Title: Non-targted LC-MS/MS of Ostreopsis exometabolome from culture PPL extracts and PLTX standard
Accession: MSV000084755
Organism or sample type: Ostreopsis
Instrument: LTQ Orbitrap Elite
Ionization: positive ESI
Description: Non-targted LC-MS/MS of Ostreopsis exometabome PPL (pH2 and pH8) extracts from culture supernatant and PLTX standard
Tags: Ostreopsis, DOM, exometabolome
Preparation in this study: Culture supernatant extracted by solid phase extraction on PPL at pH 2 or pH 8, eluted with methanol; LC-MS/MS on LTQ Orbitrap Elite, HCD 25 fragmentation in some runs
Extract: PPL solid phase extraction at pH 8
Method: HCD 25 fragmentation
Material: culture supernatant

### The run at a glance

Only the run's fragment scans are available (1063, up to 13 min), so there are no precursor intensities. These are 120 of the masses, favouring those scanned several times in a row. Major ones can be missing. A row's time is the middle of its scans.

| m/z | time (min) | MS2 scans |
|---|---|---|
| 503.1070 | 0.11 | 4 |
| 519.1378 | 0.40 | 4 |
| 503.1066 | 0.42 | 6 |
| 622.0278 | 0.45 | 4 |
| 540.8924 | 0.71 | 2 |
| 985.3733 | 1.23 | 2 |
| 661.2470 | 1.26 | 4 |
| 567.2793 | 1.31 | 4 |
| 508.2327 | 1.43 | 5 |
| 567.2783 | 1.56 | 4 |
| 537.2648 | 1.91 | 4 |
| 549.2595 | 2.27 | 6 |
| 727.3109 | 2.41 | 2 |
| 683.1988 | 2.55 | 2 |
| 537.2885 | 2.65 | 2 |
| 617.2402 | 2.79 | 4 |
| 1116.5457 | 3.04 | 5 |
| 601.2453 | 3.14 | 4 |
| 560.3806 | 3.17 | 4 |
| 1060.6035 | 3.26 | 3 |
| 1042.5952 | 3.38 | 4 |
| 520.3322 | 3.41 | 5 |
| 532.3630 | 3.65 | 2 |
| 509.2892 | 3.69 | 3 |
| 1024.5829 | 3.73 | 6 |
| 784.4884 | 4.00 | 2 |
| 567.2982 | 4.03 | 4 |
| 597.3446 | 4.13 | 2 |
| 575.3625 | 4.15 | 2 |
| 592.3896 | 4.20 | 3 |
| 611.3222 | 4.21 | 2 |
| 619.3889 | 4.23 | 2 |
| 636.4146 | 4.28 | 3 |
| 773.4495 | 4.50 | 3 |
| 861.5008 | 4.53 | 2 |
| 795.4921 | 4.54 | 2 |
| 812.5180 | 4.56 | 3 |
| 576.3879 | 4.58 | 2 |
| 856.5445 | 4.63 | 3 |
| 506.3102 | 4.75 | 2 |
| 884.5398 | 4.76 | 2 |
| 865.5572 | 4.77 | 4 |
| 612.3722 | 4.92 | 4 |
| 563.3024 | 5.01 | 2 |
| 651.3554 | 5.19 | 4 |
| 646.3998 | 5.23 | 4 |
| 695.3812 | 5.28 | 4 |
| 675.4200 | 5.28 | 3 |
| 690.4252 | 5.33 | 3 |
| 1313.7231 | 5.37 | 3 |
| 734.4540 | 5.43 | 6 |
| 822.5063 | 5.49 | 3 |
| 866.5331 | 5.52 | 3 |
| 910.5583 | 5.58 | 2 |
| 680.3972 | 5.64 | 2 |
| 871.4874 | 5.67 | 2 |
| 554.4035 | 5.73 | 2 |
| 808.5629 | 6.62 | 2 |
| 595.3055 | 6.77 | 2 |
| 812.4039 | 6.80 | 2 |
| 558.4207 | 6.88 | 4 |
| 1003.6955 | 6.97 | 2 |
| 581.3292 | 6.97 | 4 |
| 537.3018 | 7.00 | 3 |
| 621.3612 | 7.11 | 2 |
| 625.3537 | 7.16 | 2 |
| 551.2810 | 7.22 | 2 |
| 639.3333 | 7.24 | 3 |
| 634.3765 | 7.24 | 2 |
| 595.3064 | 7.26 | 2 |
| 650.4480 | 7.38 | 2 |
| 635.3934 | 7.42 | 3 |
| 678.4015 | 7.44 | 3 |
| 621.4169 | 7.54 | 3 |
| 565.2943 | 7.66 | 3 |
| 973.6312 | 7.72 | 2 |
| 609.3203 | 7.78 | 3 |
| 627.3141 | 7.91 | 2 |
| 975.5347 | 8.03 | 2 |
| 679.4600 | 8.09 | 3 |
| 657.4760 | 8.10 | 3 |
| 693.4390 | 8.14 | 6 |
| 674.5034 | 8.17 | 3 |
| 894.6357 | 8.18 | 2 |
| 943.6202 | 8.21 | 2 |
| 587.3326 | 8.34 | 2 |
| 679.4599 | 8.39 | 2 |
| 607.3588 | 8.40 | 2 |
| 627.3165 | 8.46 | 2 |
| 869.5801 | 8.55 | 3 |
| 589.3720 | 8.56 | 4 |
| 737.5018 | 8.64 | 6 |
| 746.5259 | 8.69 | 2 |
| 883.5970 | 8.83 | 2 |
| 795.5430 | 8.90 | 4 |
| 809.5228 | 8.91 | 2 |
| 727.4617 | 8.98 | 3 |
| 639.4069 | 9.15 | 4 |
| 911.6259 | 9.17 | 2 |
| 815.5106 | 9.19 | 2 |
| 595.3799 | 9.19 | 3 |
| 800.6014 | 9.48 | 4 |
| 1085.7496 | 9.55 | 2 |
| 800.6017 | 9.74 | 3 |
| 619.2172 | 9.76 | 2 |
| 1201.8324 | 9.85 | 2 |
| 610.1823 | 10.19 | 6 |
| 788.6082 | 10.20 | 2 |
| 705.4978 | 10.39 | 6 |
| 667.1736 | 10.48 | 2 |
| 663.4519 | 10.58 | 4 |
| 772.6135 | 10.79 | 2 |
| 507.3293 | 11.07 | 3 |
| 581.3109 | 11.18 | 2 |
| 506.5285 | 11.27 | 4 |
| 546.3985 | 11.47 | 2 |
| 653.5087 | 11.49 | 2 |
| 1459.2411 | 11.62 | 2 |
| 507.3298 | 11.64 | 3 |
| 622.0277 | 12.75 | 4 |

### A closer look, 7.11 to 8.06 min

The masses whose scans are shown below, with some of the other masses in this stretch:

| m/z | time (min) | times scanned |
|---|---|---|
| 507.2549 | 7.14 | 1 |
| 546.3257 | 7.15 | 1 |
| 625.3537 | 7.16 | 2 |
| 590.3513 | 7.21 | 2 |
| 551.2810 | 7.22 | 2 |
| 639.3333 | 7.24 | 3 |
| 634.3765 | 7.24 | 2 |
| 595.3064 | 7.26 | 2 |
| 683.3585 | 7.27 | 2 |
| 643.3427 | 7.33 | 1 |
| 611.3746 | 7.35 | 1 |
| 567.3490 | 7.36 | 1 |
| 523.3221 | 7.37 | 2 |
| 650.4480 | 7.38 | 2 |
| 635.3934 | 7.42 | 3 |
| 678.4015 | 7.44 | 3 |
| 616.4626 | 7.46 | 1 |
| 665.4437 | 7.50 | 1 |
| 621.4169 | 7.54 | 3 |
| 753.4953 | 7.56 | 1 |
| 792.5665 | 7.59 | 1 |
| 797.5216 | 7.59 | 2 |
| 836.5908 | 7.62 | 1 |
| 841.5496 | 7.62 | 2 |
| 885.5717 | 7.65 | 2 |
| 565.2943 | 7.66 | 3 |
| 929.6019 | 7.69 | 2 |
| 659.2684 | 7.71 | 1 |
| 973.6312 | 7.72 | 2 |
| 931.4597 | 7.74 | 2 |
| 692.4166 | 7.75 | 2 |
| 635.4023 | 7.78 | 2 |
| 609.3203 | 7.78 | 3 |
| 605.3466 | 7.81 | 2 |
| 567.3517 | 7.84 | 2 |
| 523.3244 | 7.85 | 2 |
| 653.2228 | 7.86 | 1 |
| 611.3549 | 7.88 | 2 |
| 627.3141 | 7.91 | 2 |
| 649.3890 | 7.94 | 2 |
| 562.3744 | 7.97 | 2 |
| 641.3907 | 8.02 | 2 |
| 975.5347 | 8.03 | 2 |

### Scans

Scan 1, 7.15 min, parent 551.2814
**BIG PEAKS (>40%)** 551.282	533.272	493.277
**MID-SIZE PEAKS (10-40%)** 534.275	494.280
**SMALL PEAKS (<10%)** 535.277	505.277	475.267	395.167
C27H44NaO10+; most likely C27H44O10 as [M+Na]+. No structure assigned.
Peaks:
505.277: C26H42NaO8+ (loss of CH2O2)
533.272: C27H42NaO9+ (loss of H2O)
551.282: C27H44NaO10+ (precursor)

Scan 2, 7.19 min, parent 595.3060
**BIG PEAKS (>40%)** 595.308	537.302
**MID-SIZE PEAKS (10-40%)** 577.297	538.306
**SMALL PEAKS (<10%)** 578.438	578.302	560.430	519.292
C29H48NaO11+; most likely C29H48O11 as [M+Na]+. No structure assigned.
Peaks:
577.297: C29H46NaO10+ (loss of H2O)
595.308: C29H48NaO11+ (precursor)

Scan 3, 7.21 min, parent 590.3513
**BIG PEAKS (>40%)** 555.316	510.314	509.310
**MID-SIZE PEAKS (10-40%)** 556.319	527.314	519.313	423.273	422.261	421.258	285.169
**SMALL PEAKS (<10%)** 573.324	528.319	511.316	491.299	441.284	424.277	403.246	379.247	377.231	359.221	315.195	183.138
Appears at about the same time as scan 2, and together they fit one molecule, C29H48O11, as [M+Na]+ there and [M+NH4]+ here. That would make the ion C29H52NO11+.
Peaks:
183.138: C11H19O2+
285.169: C15H25O5+
315.195: C20H27O3+
379.247: C22H35O5+
423.273: C24H39O6+
441.284: C24H41O7+
491.299: C28H43O7+
509.310: C28H45O8+
519.313: C26H47O10+ (loss of C3H5NO)
555.316: C29H47O10+ (loss of H2O + NH3)
573.324: C29H49O11+ (loss of NH3)

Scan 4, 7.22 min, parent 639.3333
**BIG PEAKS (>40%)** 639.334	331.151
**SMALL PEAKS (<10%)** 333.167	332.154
Candidate ion formulas, none certain: C28H51N2O14+, score 0.17. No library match.

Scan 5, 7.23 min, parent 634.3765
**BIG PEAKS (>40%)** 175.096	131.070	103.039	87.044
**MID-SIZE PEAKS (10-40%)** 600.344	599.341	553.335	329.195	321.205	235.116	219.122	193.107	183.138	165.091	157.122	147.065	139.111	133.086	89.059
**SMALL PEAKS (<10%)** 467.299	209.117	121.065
By mass alone: 157.122 C9H17O2+, 139.111 C9H15O+, 131.070 C6H11O3+, 121.065 C8H9O+, 103.039 C4H7O3+, 89.059 C4H9O2+, 87.044 C4H7O2+. No confident formula. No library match.

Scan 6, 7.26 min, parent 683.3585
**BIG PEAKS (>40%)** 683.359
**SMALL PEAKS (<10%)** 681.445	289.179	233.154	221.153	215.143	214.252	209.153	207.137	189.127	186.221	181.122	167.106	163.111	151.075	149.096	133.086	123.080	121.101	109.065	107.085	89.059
C33H56NaO13+; most likely C33H56O13 as [M+Na]+. No structure assigned. This ion alone may not settle the call.
Peaks:
89.059: C4H9O2+
107.085: C8H11+
109.065: C7H9O+
121.101: C9H13+
123.080: C8H11O+
149.096: C10H13O+
151.075: C9H11O2+
163.111: C11H15O+
167.106: C10H15O2+
181.122: C11H17O2+
189.127: C13H17O+
207.137: C13H19O2+
209.153: C13H21O2+
215.143: C15H19O+
221.153: C14H21O2+
233.154: C15H21O2+
289.179: C18H25O3+
683.359: C33H56NaO13+ (precursor)

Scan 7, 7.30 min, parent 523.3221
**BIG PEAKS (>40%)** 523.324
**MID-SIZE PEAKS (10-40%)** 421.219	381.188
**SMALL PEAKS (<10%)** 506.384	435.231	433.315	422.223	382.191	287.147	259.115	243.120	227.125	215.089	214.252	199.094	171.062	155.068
Tentative composition C27H48NaO8+.
Peaks:
155.068: C6H12NaO3+
171.062: C6H12NaO4+
199.094: C8H16NaO4+
243.120: C10H20NaO5+
259.115: C10H20NaO6+
287.147: C12H24NaO6+
381.188: C18H30NaO7+
421.219: C21H34NaO7+
433.315: C23H45O7+ (loss of C4H3NaO)
523.324: C27H48NaO8+ (precursor)

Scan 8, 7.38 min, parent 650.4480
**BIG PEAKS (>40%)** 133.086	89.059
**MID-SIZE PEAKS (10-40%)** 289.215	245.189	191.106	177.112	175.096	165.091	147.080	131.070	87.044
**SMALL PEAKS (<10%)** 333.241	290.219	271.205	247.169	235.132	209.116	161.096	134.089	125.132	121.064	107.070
C33H64NO11+; most likely C33H60O11 as [M+NH4]+. No structure assigned.
Peaks:
87.044: C4H7O2+
89.059: C4H9O2+
107.070: C4H11O3+
121.064: C8H9O+
125.132: C9H17+
131.070: C6H11O3+
147.080: C10H11O+
161.096: C11H13O+
165.091: C10H13O2+
175.096: C8H15O4+
177.112: C8H17O4+
191.106: C12H15O2+
209.116: C12H17O3+
235.132: C14H19O3+
245.189: C17H25O+
247.169: C16H23O2+
271.205: C19H27O+
289.215: C19H29O2+
333.241: C21H33O3+

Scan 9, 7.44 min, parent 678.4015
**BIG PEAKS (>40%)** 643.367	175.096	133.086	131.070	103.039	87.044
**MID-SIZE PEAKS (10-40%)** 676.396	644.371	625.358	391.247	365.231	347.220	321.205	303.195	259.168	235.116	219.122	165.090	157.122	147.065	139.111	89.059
C33H60NO13+; most likely C33H56O13 as [M+NH4]+. No structure assigned.
Peaks:
87.044: C4H7O2+
89.059: C4H9O2+
103.039: C4H7O3+
131.070: C6H11O3+
139.111: C9H15O+
147.065: C6H11O4+
157.122: C9H17O2+
165.090: C10H13O2+
175.096: C8H15O4+
219.122: C10H19O5+
235.116: C10H19O6+
259.168: C17H23O2+
303.195: C19H27O3+
321.205: C19H29O4+
347.220: C21H31O4+
365.231: C21H33O5+
625.358: C33H53O11+ (loss of 2 H2O + NH3)
643.367: C33H55O12+ (loss of H2O + NH3)

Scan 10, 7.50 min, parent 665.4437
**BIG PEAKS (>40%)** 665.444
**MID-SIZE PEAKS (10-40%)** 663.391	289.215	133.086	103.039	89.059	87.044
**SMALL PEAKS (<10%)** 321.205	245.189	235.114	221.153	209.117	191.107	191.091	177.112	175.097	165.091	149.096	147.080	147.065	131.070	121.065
By mass alone: 149.096 C10H13O+, 121.065 C8H9O+, 103.039 C4H7O3+, 89.059 C4H9O2+, 87.044 C4H7O2+. No confident formula. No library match.

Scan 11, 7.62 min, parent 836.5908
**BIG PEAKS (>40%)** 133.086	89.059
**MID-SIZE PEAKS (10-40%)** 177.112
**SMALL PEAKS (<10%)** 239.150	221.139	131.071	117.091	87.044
C40H86NO16+; most likely C40H82O16 as [M+NH4]+. No structure assigned.
Peaks:
87.044: C4H7O2+
89.059: C4H9O2+
117.091: C6H13O2+
177.112: C8H17O4+
221.139: C10H21O5+

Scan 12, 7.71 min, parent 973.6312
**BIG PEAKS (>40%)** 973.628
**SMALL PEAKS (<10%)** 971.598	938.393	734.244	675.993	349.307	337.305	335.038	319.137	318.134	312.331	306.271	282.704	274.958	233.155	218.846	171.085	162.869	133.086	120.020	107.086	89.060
Tentative composition C46H94NaO19+. This ion alone may not settle the call.

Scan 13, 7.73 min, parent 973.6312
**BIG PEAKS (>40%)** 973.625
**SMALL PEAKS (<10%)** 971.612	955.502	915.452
Tentative composition C46H94NaO19+. This ion alone may not settle the call.

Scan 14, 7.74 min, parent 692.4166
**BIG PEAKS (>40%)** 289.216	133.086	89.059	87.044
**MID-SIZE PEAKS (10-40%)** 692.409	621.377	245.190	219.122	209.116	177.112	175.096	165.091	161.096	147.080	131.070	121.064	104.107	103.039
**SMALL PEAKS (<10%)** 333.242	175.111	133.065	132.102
By mass alone: 131.070 C6H11O3+, 104.107 C5H14NO+, 103.039 C4H7O3+, 89.059 C4H9O2+, 87.044 C4H7O2+. No confident formula. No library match.

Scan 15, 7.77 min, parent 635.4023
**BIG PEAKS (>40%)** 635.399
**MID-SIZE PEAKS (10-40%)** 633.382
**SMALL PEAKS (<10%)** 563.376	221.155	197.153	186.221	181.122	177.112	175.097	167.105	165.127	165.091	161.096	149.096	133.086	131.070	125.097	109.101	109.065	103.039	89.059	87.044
By mass alone: 165.127 C11H17O+, 165.091 C10H13O2+, 149.096 C10H13O+, 131.070 C6H11O3+, 125.097 C8H13O+, 109.101 C8H13+, 109.065 C7H9O+, 103.039 C4H7O3+, 89.059 C4H9O2+, 87.044 C4H7O2+. No confident formula. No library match.

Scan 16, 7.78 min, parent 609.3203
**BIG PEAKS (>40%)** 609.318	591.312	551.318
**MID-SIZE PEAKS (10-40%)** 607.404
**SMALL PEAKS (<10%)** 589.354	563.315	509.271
Candidate ion formulas, none certain: C27H49N2O13+, score 0.39; C25H50N2NaO13+, score 0.10. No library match.

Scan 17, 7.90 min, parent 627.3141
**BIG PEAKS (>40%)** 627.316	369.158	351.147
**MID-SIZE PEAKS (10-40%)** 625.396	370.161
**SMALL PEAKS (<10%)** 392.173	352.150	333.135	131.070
No confident formula. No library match.

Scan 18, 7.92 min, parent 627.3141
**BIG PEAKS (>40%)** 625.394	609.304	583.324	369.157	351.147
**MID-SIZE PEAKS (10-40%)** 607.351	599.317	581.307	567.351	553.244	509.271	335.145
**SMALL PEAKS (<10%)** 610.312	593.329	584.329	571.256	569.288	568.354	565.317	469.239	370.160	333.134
Precursor loses H2O to 609.304, CO to 599.317, CO2 to 583.324, CH2O2 to 581.307. No confident formula. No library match.

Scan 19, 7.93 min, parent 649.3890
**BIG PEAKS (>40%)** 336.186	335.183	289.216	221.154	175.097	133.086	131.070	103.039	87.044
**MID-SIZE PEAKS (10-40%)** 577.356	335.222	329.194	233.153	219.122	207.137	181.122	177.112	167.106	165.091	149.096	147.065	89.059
By mass alone: 149.096 C10H13O+, 131.070 C6H11O3+, 103.039 C4H7O3+, 89.059 C4H9O2+, 87.044 C4H7O2+. Candidate ion formulas, none certain: C35H57N2O7S+, score 0.09. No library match.

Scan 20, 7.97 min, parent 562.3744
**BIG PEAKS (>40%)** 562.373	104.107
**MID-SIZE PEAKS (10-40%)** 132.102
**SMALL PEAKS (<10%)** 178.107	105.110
[M+H]+ of C32H51NO7; a weak lead is LDGCC 22:6, CCC=CCC=CCC=CCC=CCC=CCC=CCCC(=O)OCC(O)COC(OCC[N+](C)(C)C)C(=O)[O-] or something close to it.
Peaks:
104.107: C5H14NO+
132.102: C6H14NO2+
178.107: C7H16NO4+
562.373: C32H52NO7+ (precursor)

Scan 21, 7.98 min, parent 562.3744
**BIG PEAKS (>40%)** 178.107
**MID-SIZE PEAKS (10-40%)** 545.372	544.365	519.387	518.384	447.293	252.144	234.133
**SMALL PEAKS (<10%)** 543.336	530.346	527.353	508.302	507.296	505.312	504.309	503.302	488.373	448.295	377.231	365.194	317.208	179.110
[M+H]+ of C32H51NO7; a weak lead is LDGCC 22:6, CCC=CCC=CCC=CCC=CCC=CCC=CCCC(=O)OCC(O)COC(OCC[N+](C)(C)C)C(=O)[O-] or something close to it. A better scan would help confirm this.
Peaks:
178.107: C7H16NO4+
234.133: C10H20NO5+
252.144: C10H22NO6+
377.231: C22H33O5+
488.373: C30H50NO4+ (loss of C2H2O3)
518.384: C31H52NO5+ (loss of CO2)
530.346: C31H48NO6+ (loss of CH4O)
545.372: C32H51NO6+•

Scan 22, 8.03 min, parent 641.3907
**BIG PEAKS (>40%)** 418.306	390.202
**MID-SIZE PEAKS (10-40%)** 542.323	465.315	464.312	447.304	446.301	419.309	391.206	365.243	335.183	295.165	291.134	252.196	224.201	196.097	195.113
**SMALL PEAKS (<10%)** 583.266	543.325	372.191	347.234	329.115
[M+H]+ of C35H52N4O7; a weak lead is CCCCCCC=CCC(=O)NC(C(=O)NC1C=CC(=O)NC(C(C)C)C(=O)N(C)C(Cc2ccc(O)cc2)C(=O)OC1)C(C)C or something close to it.
Candidates for C35H52N4O7 [M+H]+, with the chance of each:
0.40 CCCCCCC=CCC(=O)NC(C(=O)NC1C=CC(=O)NC(C(C)C)C(=O)N(C)C(Cc2ccc(O)cc2)C(=O)OC1)C(C)C
0.60 not listed
Peaks:
195.113: C10H15N2O2+
196.097: C10H14NO3+
224.201: C14H26NO+
252.196: C15H26NO2+
291.134: C15H19N2O4+
295.165: C15H23N2O4+
335.183: C17H25N3O4+•
347.234: C20H31N2O3+
365.243: C20H33N2O4+
372.191: C20H26N3O4+
390.202: C20H28N3O5+
418.306: C24H40N3O3+
446.301: C25H40N3O4+
464.312: C25H42N3O5+
542.323: C30H44N3O6+ (loss of C5H9NO)

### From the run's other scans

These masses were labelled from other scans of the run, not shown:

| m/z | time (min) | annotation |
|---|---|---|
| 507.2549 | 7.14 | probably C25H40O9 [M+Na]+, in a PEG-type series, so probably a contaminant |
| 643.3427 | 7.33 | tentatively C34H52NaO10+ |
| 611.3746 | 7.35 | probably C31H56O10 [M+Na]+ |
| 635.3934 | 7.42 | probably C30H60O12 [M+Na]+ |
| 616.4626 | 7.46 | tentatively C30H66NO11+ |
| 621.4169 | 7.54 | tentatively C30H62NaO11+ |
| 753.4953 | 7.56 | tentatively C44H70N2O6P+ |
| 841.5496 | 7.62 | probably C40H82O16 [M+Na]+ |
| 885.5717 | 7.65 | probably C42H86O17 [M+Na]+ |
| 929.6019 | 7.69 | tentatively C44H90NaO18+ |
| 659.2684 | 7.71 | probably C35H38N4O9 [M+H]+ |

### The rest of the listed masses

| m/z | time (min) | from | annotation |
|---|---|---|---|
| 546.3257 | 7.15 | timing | probably [M+NH4]+ of the molecule that gives 551.2810 (C27H44O10), in a PEG-type series, so probably a contaminant |
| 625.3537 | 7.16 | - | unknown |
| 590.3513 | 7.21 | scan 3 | probably C29H48O11 [M+NH4]+ |
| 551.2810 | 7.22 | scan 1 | probably C27H44O10 [M+Na]+, in a PEG-type series, so probably a contaminant |
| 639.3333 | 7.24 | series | probably a PEG-type polymer or detergent, in a series 44.026 Da apart in neutral mass |
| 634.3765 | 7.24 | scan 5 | unknown |
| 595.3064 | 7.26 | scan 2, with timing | probably [M+Na]+ of the molecule that gives 590.3513 (C29H48O11) |
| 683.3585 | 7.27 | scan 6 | probably C33H56O13 [M+Na]+, in a PEG-type series, so probably a contaminant |
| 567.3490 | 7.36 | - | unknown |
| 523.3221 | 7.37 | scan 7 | tentatively C27H48NaO8+ |
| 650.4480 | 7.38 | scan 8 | probably C33H60O11 [M+NH4]+ |
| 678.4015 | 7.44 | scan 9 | probably C33H56O13 [M+NH4]+ |
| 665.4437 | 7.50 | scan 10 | unknown |
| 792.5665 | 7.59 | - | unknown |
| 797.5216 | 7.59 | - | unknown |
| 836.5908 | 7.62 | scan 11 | probably C40H82O16 [M+NH4]+ |
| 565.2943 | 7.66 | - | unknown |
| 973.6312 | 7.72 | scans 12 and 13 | tentatively C46H94NaO19+ |
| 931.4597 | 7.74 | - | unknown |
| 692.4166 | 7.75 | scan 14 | unknown |
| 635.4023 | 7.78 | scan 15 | unknown |
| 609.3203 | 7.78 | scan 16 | unknown |
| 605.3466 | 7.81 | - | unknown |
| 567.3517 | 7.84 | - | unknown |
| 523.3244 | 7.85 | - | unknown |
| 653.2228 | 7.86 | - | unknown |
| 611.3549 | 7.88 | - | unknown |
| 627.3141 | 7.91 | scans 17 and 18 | unknown |
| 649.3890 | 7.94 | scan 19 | unknown |
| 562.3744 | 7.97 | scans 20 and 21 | tentatively LDGCC 22:6 or an isomer, C32H51NO7 [M+H]+ |
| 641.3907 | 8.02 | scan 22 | tentatively CCCCCCC=CCC(=O)NC(C(=O)NC1C=CC(=O)NC(C(C)C)C(=O)N(C)C(Cc2ccc(O)cc2)C(=O)OC1)C(C)C or an isomer, C35H52N4O7 [M+H]+ |
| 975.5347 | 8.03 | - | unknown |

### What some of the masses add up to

- At 7.21 min, 2 masses probably come from one molecule, C29H48O11: 590.3513 [M+NH4]+ and 595.3064 [M+Na]+.
- At 7.22 min, 2 masses probably come from one molecule, C27H44O10, in a PEG-type series, so probably a contaminant: 551.2810 [M+Na]+ and 546.3257 [M+NH4]+.